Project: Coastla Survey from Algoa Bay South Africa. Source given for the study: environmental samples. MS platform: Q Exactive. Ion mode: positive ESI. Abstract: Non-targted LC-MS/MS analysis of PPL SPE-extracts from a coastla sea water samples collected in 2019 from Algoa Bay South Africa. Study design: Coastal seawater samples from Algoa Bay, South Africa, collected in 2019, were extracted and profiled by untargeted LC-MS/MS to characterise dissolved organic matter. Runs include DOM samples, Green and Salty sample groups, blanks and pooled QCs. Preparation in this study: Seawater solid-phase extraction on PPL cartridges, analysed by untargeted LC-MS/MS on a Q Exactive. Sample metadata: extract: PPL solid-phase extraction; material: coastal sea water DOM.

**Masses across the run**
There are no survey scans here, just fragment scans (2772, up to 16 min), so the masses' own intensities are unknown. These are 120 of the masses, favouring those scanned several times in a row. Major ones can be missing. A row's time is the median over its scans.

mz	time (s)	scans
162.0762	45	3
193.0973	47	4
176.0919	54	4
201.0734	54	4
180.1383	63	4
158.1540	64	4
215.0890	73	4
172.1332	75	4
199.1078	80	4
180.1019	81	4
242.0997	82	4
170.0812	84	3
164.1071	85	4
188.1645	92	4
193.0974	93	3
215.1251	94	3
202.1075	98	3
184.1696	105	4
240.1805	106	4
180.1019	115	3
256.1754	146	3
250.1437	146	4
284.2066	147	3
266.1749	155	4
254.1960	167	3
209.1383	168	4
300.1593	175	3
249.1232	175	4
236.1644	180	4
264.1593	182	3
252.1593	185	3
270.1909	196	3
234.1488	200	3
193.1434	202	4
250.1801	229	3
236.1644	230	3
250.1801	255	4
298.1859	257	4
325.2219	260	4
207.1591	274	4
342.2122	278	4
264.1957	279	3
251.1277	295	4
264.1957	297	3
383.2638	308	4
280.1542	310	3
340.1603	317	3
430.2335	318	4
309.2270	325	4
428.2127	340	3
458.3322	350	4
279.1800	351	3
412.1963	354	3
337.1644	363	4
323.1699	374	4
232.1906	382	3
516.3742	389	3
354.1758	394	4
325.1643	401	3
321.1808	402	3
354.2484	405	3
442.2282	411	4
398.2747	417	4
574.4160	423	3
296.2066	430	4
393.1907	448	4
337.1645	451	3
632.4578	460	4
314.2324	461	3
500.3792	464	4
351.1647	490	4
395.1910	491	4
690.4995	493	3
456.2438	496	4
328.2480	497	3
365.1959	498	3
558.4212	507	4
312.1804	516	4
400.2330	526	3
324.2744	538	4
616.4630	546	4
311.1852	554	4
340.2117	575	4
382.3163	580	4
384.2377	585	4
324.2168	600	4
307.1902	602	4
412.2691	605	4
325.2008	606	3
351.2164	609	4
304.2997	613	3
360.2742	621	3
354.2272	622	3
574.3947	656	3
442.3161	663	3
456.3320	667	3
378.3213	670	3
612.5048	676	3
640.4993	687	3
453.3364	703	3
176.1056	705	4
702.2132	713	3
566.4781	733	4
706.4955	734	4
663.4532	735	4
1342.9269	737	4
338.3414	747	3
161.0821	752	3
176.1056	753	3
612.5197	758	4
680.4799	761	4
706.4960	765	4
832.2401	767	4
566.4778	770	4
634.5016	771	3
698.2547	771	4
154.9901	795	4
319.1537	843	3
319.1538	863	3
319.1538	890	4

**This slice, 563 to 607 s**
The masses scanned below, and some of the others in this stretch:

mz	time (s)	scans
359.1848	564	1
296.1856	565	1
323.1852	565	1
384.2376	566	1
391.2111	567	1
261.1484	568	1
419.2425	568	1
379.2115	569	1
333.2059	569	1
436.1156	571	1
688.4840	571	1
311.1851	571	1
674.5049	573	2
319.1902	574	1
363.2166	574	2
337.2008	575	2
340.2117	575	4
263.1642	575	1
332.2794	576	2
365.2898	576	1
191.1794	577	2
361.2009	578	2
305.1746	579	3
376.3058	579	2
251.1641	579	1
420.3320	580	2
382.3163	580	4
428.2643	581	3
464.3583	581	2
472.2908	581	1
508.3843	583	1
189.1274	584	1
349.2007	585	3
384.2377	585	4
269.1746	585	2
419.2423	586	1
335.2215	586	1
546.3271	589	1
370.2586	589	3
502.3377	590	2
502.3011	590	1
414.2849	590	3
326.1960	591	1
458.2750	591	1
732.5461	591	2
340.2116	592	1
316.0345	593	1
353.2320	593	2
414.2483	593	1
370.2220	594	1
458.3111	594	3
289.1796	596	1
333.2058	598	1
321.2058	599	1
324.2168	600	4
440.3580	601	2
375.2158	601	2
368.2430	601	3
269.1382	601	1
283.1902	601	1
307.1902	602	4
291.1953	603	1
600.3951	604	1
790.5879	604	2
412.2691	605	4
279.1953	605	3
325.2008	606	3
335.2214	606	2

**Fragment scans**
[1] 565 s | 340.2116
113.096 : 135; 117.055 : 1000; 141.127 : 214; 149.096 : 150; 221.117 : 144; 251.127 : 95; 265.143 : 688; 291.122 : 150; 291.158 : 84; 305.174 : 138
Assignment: C18H30NO5+; most likely C18H26O5 as [M+NH4]+. No structure assigned.
Annotated peaks: 113.096 C7H13O+ | 117.055 C5H9O3+ | 141.127 C9H17O+ | 149.096 C10H13O+ | 221.117 C13H17O3+ | 251.127 C14H19O4+ loss of C4H11NO | 265.143 C15H21O4+ loss of C3H9NO

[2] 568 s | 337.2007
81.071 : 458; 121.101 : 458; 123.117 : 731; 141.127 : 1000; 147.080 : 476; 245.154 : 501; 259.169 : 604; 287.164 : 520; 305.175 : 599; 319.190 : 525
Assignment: Tentative composition C19H29O5+.
Annotated peaks: 81.071 C6H9+ | 123.117 C9H15+ | 141.127 C9H17O+ | 147.080 C10H11O+ | 245.154 C16H21O2+ loss of C3H8O3 | 259.169 C17H23O2+ loss of C2H6O3 | 287.164 C18H23O3+ | 305.175 C18H25O4+ loss of CH4O | 319.190 C19H27O4+ loss of H2O

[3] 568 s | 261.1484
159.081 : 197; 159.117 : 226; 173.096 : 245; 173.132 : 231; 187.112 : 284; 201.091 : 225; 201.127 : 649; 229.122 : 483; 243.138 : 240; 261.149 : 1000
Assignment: Ion formula C16H21O3+; adduct and structure open.
Annotated peaks: 159.081 C11H11O+ | 159.117 C12H15+ | 173.096 C12H13O+ loss of C4H8O2 | 173.132 C13H17+ loss of C3H4O3 | 187.112 C13H15O+ loss of C3H6O2 | 201.091 C13H13O2+ loss of C3H8O | 201.127 C14H17O+ loss of C2H4O2 | 229.122 C15H17O2+ loss of CH4O | 243.138 C16H19O2+ loss of H2O | 261.149 precursor

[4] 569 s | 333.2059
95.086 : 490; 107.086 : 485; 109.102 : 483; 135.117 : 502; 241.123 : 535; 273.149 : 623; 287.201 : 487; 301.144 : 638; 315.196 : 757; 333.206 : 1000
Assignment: Ion formula C20H29O4+; adduct and structure open.
Annotated peaks: 95.086 C7H11+ | 107.086 C8H11+ | 109.102 C8H13+ | 135.117 C10H15+ | 273.149 C17H21O3+ loss of C3H8O | 287.201 C19H27O2+ loss of CH2O2 | 315.196 C20H27O3+ loss of H2O | 333.206 precursor

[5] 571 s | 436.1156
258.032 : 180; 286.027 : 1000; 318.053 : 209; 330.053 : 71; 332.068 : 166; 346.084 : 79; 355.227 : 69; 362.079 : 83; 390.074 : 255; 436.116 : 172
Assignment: C21H23ClNO7+; most likely C21H22ClNO7 as [M+H]+. No structure assigned.
Candidates for C21H22ClNO7 [M+H]+, with the chance of each: 19% CCOC(=O)c1c(COCC(=O)OC)nc(C)c(C(=O)OC)c1-c1ccccc1Cl (in silico) | 3% CCOC(=O)c1c(C)nc(COCC(=O)O)c(C(=O)OCC)c1-c1ccccc1Cl (in silico) | 78% none of these
Annotated peaks: 258.032 C14H9ClNO2+ | 286.027 C15H9ClNO3+ | 318.053 C16H13ClNO4+ | 330.053 C17H13ClNO4+ | 332.068 C17H15ClNO4+ | 346.084 C18H17ClNO4+ loss of C3H6O3 | 362.079 C18H17ClNO5+ loss of C3H6O2 | 390.074 C19H17ClNO6+ loss of C2H6O | 436.116 precursor

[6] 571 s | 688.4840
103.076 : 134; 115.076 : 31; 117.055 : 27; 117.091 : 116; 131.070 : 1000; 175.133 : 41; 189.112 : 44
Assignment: C33H70NO13+; most likely C33H66O13 as [M+NH4]+. No structure assigned.
Candidates for C33H66O13 [M+NH4]+, with the chance of each: 12% CC(O)COC(C)COC(C)COC(C)COC(C)COC(C)COC(C)COC(C)COC(C)COC(C)COC(C)C(=O)O (in silico) | 6% CC(O)COC(C)COC(C)COC(C)COC(C)COC(C)COC(C)COC(C)COC(C)COC(C)COCCC(=O)O | 82% none of these
Annotated peaks: 103.076 C5H11O2+ | 117.091 C6H13O2+ | 131.070 C6H11O3+ | 175.133 C9H19O3+ | 189.112 C9H17O4+

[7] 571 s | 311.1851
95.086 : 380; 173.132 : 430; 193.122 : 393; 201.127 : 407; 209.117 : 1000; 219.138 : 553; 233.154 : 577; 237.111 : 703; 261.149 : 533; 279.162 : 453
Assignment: Ion formula C17H27O5+; adduct and structure open.
Annotated peaks: 95.086 C7H11+ | 173.132 C13H17+ | 193.122 C12H17O2+ | 201.127 C14H17O+ | 209.117 C12H17O3+ | 219.138 C14H19O2+ loss of C3H8O3 | 233.154 C15H21O2+ loss of C2H6O3 | 261.149 C16H21O3+

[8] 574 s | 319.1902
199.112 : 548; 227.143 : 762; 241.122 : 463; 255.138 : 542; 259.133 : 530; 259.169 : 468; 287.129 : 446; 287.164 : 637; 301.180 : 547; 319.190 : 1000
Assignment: Ion formula C19H27O4+; adduct and structure open.
Annotated peaks: 199.112 C14H15O+ | 227.143 C16H19O+ loss of C3H8O3 | 241.122 C16H17O2+ | 255.138 C17H19O2+ | 259.133 C16H19O3+ loss of C3H8O | 259.169 C17H23O2+ loss of C2H4O2 | 287.164 C18H23O3+ loss of CH4O | 301.180 C19H25O3+ loss of H2O | 319.190 precursor

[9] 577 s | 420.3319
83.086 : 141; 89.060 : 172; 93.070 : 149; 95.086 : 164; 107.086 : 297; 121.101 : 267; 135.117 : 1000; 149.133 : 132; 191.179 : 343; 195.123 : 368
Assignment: C22H46NO6+; most likely C22H42O6 as [M+NH4]+. No structure assigned.
Annotated peaks: 83.086 C6H11+ | 93.070 C7H9+ | 95.086 C7H11+ | 107.086 C8H11+ | 135.117 C10H15+ | 149.133 C11H17+ | 191.179 C14H23+ | 195.123 C8H19O5+

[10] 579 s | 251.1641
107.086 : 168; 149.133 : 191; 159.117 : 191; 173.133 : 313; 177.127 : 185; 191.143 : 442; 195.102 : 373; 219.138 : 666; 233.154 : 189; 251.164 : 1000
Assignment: C15H23O3+; most likely C15H22O3 as [M+H]+. No structure assigned.
Annotated peaks: 107.086 C8H11+ | 149.133 C11H17+ | 159.117 C12H15+ loss of C3H8O3 | 173.133 C13H17+ loss of C2H6O3 | 177.127 C12H17O+ loss of C3H6O2 | 191.143 C13H19O+ loss of C2H4O2 | 195.102 C11H15O3+ loss of C4H8 | 219.138 C14H19O2+ loss of CH4O | 233.154 C15H21O2+ loss of H2O | 251.164 precursor

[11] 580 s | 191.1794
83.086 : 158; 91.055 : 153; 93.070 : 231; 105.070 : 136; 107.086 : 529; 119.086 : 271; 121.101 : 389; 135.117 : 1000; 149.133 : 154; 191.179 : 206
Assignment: Ion formula C14H23+; adduct and structure open. May be an in-source fragment.
Annotated peaks: 83.086 C6H11+ | 91.055 C7H7+ | 93.070 C7H9+ loss of C7H14 | 105.070 C8H9+ loss of C6H14 | 107.086 C8H11+ loss of C6H12 | 119.086 C9H11+ loss of C5H12 | 135.117 C10H15+ loss of C4H8 | 149.133 C11H17+ loss of C3H6 | 191.179 precursor

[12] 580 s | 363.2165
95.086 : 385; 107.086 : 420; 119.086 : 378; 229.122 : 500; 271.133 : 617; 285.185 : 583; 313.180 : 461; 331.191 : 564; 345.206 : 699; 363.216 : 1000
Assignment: C21H31O5+; most likely C21H30O5 as [M+H]+. No structure assigned.
Annotated peaks: 95.086 C7H11+ | 107.086 C8H11+ | 119.086 C9H11+ | 229.122 C15H17O2+ | 285.185 C19H25O2+ loss of C2H6O3 | 313.180 C20H25O3+ | 331.191 C20H27O4+ loss of CH4O | 345.206 C21H29O4+ loss of H2O | 363.216 precursor

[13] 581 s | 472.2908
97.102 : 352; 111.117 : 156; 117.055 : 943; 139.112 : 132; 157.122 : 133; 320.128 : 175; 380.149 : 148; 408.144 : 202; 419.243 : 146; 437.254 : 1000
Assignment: C24H42NO8+; most likely C24H38O8 as [M+NH4]+. No structure assigned.
Annotated peaks: 97.102 C7H13+ | 111.117 C8H15+ | 117.055 C5H9O3+ | 139.112 C9H15O+ | 157.122 C9H17O2+ | 419.243 C24H35O6+ loss of 2 H2O + NH3 | 437.254 C24H37O7+ loss of H2O + NH3

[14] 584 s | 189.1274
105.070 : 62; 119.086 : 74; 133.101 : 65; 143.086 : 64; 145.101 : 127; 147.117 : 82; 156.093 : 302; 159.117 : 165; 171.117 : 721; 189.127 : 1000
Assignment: Ion formula C13H17O+; adduct and structure open.
Annotated peaks: 105.070 C8H9+ loss of C5H8O | 119.086 C9H11+ loss of C4H6O | 143.086 C11H11+ loss of C2H6O | 147.117 C11H15+ loss of C2H2O | 156.093 C12H12+• | 159.117 C12H15+ loss of CH2O | 171.117 C13H15+ loss of H2O | 189.127 precursor

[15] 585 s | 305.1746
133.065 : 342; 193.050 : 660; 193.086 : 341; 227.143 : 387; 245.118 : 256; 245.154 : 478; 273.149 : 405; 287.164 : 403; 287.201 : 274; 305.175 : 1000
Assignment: Ion formula C18H25O4+; adduct and structure open.
Annotated peaks: 133.065 C9H9O+ | 193.050 C10H9O4+ | 193.086 C11H13O3+ | 227.143 C16H19O+ loss of C2H6O3 | 245.118 C15H17O3+ loss of C3H8O | 245.154 C16H21O2+ loss of C2H4O2 | 273.149 C17H21O3+ loss of CH4O | 287.164 C18H23O3+ loss of H2O | 305.175 precursor

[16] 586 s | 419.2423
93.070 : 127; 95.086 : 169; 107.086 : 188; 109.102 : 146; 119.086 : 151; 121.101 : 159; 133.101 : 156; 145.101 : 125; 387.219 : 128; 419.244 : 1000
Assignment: Appears at about the same time as scan 13, and together they fit one molecule, C24H38O8, as [M+NH4]+ there and [M+H-2H2O]+ here. The ion is then C24H35O6+.
Annotated peaks: 93.070 C7H9+ | 95.086 C7H11+ | 107.086 C8H11+ | 109.102 C8H13+ | 119.086 C9H11+ | 419.244 precursor

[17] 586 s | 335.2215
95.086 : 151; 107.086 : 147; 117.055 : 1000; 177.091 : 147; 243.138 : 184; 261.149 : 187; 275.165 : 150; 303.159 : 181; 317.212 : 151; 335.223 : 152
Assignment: Ion formula C20H31O4+; adduct and structure open.
Annotated peaks: 95.086 C7H11+ | 107.086 C8H11+ | 117.055 C5H9O3+ | 177.091 C11H13O2+ | 261.149 C16H21O3+ loss of C4H10O | 275.165 C17H23O3+ loss of C3H8O | 317.212 C20H29O3+ loss of H2O | 335.223 precursor

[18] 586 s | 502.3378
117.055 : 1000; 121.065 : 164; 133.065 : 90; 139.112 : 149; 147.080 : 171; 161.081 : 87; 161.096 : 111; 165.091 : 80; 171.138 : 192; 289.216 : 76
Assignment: C26H48NO8+; most likely C26H44O8 as [M+NH4]+. No structure assigned.
Annotated peaks: 117.055 C5H9O3+ | 121.065 C8H9O+ | 133.065 C9H9O+ | 139.112 C9H15O+ | 147.080 C10H11O+ | 161.081 C7H13O4+ | 161.096 C11H13O+ | 165.091 C10H13O2+ | 171.138 C10H19O2+

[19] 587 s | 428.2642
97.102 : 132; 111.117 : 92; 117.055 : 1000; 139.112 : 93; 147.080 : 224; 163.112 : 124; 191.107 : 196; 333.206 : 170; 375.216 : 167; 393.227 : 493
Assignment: C22H38NO7+; most likely C22H34O7 as [M+NH4]+. No structure assigned.
Annotated peaks: 97.102 C7H13+ | 111.117 C8H15+ | 117.055 C5H9O3+ | 139.112 C9H15O+ | 147.080 C10H11O+ | 163.112 C11H15O+ | 191.107 C12H15O2+ | 333.206 C20H29O4+ | 375.216 C22H31O5+ loss of 2 H2O + NH3 | 393.227 C22H33O6+ loss of H2O + NH3

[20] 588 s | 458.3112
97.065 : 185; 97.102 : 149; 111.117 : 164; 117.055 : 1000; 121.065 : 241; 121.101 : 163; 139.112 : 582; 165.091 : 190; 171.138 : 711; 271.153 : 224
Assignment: C24H44NO7+; most likely C24H40O7 as [M+NH4]+. No structure assigned.
Annotated peaks: 97.065 C6H9O+ | 97.102 C7H13+ | 111.117 C8H15+ | 117.055 C5H9O3+ | 121.065 C8H9O+ | 139.112 C9H15O+ | 165.091 C10H13O2+ | 171.138 C10H19O2+ | 271.153 C14H23O5+

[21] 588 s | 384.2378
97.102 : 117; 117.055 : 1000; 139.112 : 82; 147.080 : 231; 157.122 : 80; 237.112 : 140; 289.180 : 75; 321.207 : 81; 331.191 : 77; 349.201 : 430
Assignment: C20H34NO6+; most likely C20H30O6 as [M+NH4]+. No structure assigned.
Annotated peaks: 97.102 C7H13+ | 117.055 C5H9O3+ | 139.112 C9H15O+ | 147.080 C10H11O+ | 157.122 C9H17O2+ | 237.112 C13H17O4+ | 289.180 C18H25O3+ | 321.207 C19H29O4+ loss of CH5NO2 | 331.191 C20H27O4+ loss of 2 H2O + NH3 | 349.201 C20H29O5+ loss of H2O + NH3

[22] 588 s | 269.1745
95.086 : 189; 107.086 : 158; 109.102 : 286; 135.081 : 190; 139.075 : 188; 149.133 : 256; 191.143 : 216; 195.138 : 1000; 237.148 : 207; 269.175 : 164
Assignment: C15H25O4+; most likely C15H24O4 as [M+H]+. No structure assigned.
Annotated peaks: 95.086 C7H11+ | 107.086 C8H11+ | 109.102 C8H13+ | 139.075 C8H11O2+ | 149.133 C11H17+ | 191.143 C13H19O+ loss of C2H6O3 | 195.138 C12H19O2+ loss of C3H6O2 | 237.148 C14H21O3+ loss of CH4O | 269.175 precursor

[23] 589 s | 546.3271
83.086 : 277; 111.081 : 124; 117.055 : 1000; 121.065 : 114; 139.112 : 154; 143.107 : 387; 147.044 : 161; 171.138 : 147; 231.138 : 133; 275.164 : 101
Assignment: C27H48NO10+; most likely C27H44O10 as [M+NH4]+. No structure assigned.
Annotated peaks: 83.086 C6H11+ | 111.081 C7H11O+ | 117.055 C5H9O3+ | 121.065 C8H9O+ | 139.112 C9H15O+ | 143.107 C8H15O2+ | 147.044 C9H7O2+ | 171.138 C10H19O2+ | 231.138 C15H19O2+ | 275.164 C17H23O3+

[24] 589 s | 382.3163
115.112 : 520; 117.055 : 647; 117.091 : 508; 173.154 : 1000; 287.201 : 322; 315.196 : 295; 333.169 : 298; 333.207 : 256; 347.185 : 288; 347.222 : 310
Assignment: C19H44NO6+; most likely C19H40O6 as [M+NH4]+. No structure assigned.
Annotated peaks: 115.112 C7H15O+ | 117.055 C5H9O3+ | 117.091 C6H13O2+ | 173.154 C10H21O2+

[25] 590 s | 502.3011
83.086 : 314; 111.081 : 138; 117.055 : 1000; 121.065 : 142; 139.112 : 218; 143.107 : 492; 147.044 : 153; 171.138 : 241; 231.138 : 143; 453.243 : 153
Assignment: C25H44NO9+; most likely C25H40O9 as [M+NH4]+. No structure assigned.
Annotated peaks: 83.086 C6H11+ | 111.081 C7H11O+ | 117.055 C5H9O3+ | 121.065 C8H9O+ | 139.112 C9H15O+ | 143.107 C8H15O2+ | 147.044 C9H7O2+ | 171.138 C10H19O2+ | 231.138 C15H19O2+

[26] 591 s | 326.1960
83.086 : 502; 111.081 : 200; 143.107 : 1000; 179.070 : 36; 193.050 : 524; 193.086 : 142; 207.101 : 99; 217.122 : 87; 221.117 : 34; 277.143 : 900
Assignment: C17H28NO5+; most likely C17H24O5 as [M+NH4]+. No structure assigned.
Candidates for C17H24O5 [M+NH4]+, with the chance of each: 13% COC(=O)CCCC(C)(C)c1ccc(OCC(=O)OC)cc1 | 87% none of these
Annotated peaks: 83.086 C6H11+ | 111.081 C7H11O+ | 143.107 C8H15O2+ | 193.086 C11H13O3+ | 207.101 C12H15O3+ | 217.122 C14H17O2+ | 277.143 C16H21O4+

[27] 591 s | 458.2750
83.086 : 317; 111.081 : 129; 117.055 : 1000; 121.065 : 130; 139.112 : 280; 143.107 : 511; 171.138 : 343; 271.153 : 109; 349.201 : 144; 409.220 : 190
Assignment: C23H40NO8+; most likely C23H36O8 as [M+NH4]+. No structure assigned.
Annotated peaks: 83.086 C6H11+ | 111.081 C7H11O+ | 117.055 C5H9O3+ | 121.065 C8H9O+ | 139.112 C9H15O+ | 143.107 C8H15O2+ | 171.138 C10H19O2+ | 271.153 C14H23O5+ | 349.201 C20H29O5+

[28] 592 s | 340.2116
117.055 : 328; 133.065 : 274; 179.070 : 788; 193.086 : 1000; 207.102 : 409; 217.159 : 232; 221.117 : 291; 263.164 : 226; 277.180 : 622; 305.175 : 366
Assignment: Ion formula C18H30NO5+; adduct and structure open.
Annotated peaks: 117.055 C5H9O3+ | 133.065 C9H9O+ | 179.070 C10H11O3+ | 193.086 C11H13O3+ | 207.102 C12H15O3+ | 217.159 C15H21O+ | 221.117 C13H17O3+ | 263.164 C16H23O3+ loss of C2H7NO2 | 277.180 C17H25O3+ loss of CH5NO2 | 305.175 C18H25O4+ loss of H2O + NH3

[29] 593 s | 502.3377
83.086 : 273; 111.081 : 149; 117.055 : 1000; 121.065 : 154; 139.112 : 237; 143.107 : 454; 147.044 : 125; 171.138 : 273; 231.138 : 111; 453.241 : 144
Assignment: C26H48NO8+; most likely C26H44O8 as [M+NH4]+. No structure assigned.
Annotated peaks: 83.086 C6H11+ | 111.081 C7H11O+ | 117.055 C5H9O3+ | 121.065 C8H9O+ | 139.112 C9H15O+ | 143.107 C8H15O2+ | 147.044 C9H7O2+ | 171.138 C10H19O2+ | 231.138 C15H19O2+

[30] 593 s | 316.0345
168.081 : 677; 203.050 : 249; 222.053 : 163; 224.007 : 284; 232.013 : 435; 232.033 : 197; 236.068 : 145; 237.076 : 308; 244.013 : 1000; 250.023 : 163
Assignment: Formula C14H9ClF3NO2, ion [M+H]+. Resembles Efavirenz (O=C1Nc2ccc(Cl)cc2C(C#CC2CC2)(C(F)(F)F)O1) but not peak for peak; possibly an isomer.
Annotated peaks: 168.081 C12H10N+ | 222.053 C12H7F3N+ loss of C2H3ClO2 | 224.007 C11H5ClF2N+ loss of C3H5FO2 | 232.013 C10H6ClF3N+ loss of C4H4O2 | 236.068 C13H9F3N+ loss of CHClO2 | 237.076 C13H10F3N+• | 244.013 C11H6ClF3N+ loss of C3H4O2 | 250.023 C13H7ClF2N+ loss of CH3FO2

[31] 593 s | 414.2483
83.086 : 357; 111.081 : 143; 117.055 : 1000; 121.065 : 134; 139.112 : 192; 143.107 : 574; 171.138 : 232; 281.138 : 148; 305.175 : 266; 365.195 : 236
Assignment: C21H36NO7+; most likely C21H32O7 as [M+NH4]+. No structure assigned.
Annotated peaks: 83.086 C6H11+ | 111.081 C7H11O+ | 117.055 C5H9O3+ | 121.065 C8H9O+ | 139.112 C9H15O+ | 143.107 C8H15O2+ | 171.138 C10H19O2+ | 281.138 C15H21O5+ | 305.175 C18H25O4+

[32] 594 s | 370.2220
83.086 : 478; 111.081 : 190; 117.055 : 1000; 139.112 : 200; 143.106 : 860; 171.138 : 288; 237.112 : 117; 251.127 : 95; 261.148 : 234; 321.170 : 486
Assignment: C19H32NO6+; most likely C19H28O6 as [M+NH4]+. No structure assigned.
Annotated peaks: 83.086 C6H11+ | 111.081 C7H11O+ | 117.055 C5H9O3+ | 139.112 C9H15O+ | 143.106 C8H15O2+ | 171.138 C10H19O2+ | 237.112 C13H17O4+ | 251.127 C14H19O4+ | 261.148 C16H21O3+ | 321.170 C18H25O5+

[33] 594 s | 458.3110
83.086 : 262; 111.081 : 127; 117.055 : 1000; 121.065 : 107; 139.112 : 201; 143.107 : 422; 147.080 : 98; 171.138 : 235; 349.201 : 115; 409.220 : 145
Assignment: C24H44NO7+; most likely C24H40O7 as [M+NH4]+. No structure assigned.
Annotated peaks: 83.086 C6H11+ | 111.081 C7H11O+ | 117.055 C5H9O3+ | 121.065 C8H9O+ | 139.112 C9H15O+ | 143.107 C8H15O2+ | 147.080 C10H11O+ | 171.138 C10H19O2+

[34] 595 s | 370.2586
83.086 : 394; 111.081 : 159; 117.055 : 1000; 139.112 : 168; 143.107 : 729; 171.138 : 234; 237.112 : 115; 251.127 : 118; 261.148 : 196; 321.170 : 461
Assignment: C20H36NO5+; most likely C20H32O5 as [M+NH4]+. No structure assigned.
Annotated peaks: 83.086 C6H11+ | 111.081 C7H11O+ | 117.055 C5H9O3+ | 139.112 C9H15O+ | 143.107 C8H15O2+ | 171.138 C10H19O2+

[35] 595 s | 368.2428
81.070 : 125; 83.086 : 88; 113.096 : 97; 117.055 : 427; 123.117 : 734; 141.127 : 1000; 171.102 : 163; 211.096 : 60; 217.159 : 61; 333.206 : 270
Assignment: Ion formula C20H34NO5+; adduct and structure open.
Annotated peaks: 81.070 C6H9+ | 83.086 C6H11+ | 113.096 C7H13O+ | 117.055 C5H9O3+ | 123.117 C9H15+ | 141.127 C9H17O+ | 171.102 C9H15O3+ | 211.096 C11H15O4+ | 217.159 C15H21O+ | 333.206 C20H29O4+ loss of H2O + NH3

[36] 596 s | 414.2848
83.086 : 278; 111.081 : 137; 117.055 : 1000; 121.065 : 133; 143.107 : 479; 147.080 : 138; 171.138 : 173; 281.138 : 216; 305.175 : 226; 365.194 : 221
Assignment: C22H40NO6+; most likely C22H36O6 as [M+NH4]+. No structure assigned.
Annotated peaks: 83.086 C6H11+ | 111.081 C7H11O+ | 117.055 C5H9O3+ | 121.065 C8H9O+ | 143.107 C8H15O2+ | 147.080 C10H11O+ | 171.138 C10H19O2+

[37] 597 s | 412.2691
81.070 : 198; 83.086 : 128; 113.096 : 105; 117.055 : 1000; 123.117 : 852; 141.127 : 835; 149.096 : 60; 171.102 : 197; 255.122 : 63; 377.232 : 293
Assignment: C22H38NO6+; most likely C22H34O6 as [M+NH4]+. No structure assigned.
Annotated peaks: 81.070 C6H9+ | 83.086 C6H11+ | 113.096 C7H13O+ | 117.055 C5H9O3+ | 123.117 C9H15+ | 141.127 C9H17O+ | 149.096 C10H13O+ | 171.102 C9H15O3+ | 255.122 C13H19O5+ | 377.232 C22H33O5+ loss of H2O + NH3

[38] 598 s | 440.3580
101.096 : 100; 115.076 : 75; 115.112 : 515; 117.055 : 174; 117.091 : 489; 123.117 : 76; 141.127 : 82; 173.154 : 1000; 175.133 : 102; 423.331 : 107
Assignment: C22H50NO7+; most likely C22H46O7 as [M+NH4]+. No structure assigned.
Candidates for C22H46O7 [M+NH4]+, with the chance of each: 24% CCCCOCC(C)OCC(C)OCC(C)OCC(C)OCC(C)OCC(C)O | 7% CCCCOC(C)COC(C)COC(C)COC(C)COC(C)COC(C)CO | 69% none of these
Annotated peaks: 101.096 C6H13O+ | 115.076 C6H11O2+ | 115.112 C7H15O+ | 117.055 C5H9O3+ | 117.091 C6H13O2+ | 123.117 C9H15+ | 141.127 C9H17O+ | 173.154 C10H21O2+ | 175.133 C9H19O3+ | 423.331 C22H47O7+ loss of NH3

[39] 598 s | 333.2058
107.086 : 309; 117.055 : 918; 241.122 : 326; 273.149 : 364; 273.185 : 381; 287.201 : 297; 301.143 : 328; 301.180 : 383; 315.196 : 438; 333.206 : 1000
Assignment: Ion formula C20H29O4+; adduct and structure open.
Annotated peaks: 107.086 C8H11+ | 117.055 C5H9O3+ | 273.149 C17H21O3+ loss of C3H8O | 273.185 C18H25O2+ loss of C2H4O2 | 287.201 C19H27O2+ loss of CH2O2 | 301.180 C19H25O3+ loss of CH4O | 315.196 C20H27O3+ loss of H2O | 333.206 precursor

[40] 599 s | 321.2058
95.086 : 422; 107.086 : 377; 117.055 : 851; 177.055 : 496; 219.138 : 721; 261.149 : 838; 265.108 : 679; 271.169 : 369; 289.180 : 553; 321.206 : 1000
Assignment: Ion formula C19H29O4+; adduct and structure open.
Annotated peaks: 95.086 C7H11+ | 107.086 C8H11+ | 117.055 C5H9O3+ | 177.055 C10H9O3+ | 219.138 C14H19O2+ | 261.149 C16H21O3+ loss of C3H8O | 271.169 C18H23O2+ | 289.180 C18H25O3+ loss of CH4O | 321.206 precursor

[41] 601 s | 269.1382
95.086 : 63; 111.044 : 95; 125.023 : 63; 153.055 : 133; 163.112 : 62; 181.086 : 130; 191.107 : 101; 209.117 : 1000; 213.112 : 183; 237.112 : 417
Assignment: Ion formula C14H21O5+; adduct and structure open.
Annotated peaks: 95.086 C7H11+ | 111.044 C6H7O2+ | 125.023 C6H5O3+ | 153.055 C8H9O3+ | 163.112 C11H15O+ | 181.086 C10H13O3+ loss of C4H8O2 | 191.107 C12H15O2+ loss of C2H6O3 | 209.117 C12H17O3+ loss of C2H4O2 | 213.112 C11H17O4+ loss of C3H4O | 237.112 C13H17O4+ loss of CH4O

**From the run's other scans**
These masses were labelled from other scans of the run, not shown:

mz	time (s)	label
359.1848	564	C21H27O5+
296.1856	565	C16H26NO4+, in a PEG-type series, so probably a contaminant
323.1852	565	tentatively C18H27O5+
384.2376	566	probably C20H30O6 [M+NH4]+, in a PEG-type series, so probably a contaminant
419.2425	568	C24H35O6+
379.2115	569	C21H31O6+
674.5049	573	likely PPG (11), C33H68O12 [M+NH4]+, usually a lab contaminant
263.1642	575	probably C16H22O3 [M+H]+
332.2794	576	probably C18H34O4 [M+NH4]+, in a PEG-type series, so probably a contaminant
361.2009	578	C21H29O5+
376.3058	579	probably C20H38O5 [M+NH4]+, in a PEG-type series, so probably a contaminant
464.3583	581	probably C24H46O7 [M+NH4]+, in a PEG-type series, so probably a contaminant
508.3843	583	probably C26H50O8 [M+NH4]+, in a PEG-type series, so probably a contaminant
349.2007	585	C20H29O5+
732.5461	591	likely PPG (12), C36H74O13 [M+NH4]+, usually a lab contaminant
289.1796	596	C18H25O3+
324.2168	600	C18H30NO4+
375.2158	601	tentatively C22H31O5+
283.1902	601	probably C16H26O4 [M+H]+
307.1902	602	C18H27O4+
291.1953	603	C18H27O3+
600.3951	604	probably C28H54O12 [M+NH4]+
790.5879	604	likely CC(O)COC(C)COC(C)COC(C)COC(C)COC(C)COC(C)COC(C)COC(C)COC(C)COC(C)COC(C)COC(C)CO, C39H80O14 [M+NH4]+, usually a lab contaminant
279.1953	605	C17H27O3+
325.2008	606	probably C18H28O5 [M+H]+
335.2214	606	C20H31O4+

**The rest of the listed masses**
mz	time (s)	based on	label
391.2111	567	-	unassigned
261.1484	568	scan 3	C16H21O3+
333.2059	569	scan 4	C20H29O4+
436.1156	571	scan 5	probably C21H22ClNO7 [M+H]+
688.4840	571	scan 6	probably C33H66O13 [M+NH4]+
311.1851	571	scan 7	C17H27O5+
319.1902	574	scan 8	C19H27O4+
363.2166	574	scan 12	probably C21H30O5 [M+H]+
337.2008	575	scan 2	tentatively C19H29O5+
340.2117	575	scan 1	probably C18H26O5 [M+NH4]+, in a PEG-type series, so probably a contaminant
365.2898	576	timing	probably [M+H]+ of the molecule that gives 382.3163 (C19H40O6)
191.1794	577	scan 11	C14H23+
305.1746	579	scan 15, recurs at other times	C18H25O4+ (perhaps background, or a peak's tail)
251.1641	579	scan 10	probably C15H22O3 [M+H]+
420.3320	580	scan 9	probably C22H42O6 [M+NH4]+, in a PEG-type series, so probably a contaminant
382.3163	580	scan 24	probably C19H40O6 [M+NH4]+
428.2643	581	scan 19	probably C22H34O7 [M+NH4]+, in a PEG-type series, so probably a contaminant
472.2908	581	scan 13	probably C24H38O8 [M+NH4]+, in a PEG-type series, so probably a contaminant
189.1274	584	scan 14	C13H17O+
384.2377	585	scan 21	probably C20H30O6 [M+NH4]+, in a PEG-type series, so probably a contaminant
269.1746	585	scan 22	probably C15H24O4 [M+H]+
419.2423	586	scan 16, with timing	probably [M+H-2H2O]+ of the molecule that gives 472.2908 (C24H38O8), in a PEG-type series, so probably a contaminant
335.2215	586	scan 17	C20H31O4+
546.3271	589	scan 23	probably C27H44O10 [M+NH4]+, in a PEG-type series, so probably a contaminant
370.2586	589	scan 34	probably C20H32O5 [M+NH4]+
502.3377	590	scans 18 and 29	probably C26H44O8 [M+NH4]+
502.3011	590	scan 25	probably C25H40O9 [M+NH4]+, in a PEG-type series, so probably a contaminant
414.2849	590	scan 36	probably C22H36O6 [M+NH4]+
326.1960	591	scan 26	probably C17H24O5 [M+NH4]+, in a PEG-type series, so probably a contaminant
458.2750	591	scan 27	probably C23H36O8 [M+NH4]+, in a PEG-type series, so probably a contaminant
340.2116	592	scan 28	C18H30NO5+, in a PEG-type series, so probably a contaminant
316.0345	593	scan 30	tentatively Efavirenz or an isomer, C14H9ClF3NO2 [M+H]+
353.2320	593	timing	probably [M+H]+ of the molecule that gives 370.2586 (C20H32O5)
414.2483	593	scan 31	probably C21H32O7 [M+NH4]+, in a PEG-type series, so probably a contaminant
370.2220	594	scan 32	probably C19H28O6 [M+NH4]+, in a PEG-type series, so probably a contaminant
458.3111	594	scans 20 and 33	probably C24H40O7 [M+NH4]+
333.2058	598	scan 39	C20H29O4+
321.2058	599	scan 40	C19H29O4+
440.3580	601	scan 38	probably C22H46O7 [M+NH4]+
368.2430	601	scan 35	C20H34NO5+
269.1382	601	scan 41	C14H21O5+
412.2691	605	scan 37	probably C22H34O6 [M+NH4]+

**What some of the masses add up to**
- At 580 s, 2 masses probably come from one molecule, C19H40O6: 382.3163 [M+NH4]+ and 365.2898 [M+H]+.
- At 581 s, 2 masses probably come from one molecule, C24H38O8, in a PEG-type series, so probably a contaminant: 472.2908 [M+NH4]+ and 419.2423 [M+H-2H2O]+.
- At 589 s, 2 masses probably come from one molecule, C20H32O5: 370.2586 [M+NH4]+ and 353.2320 [M+H]+.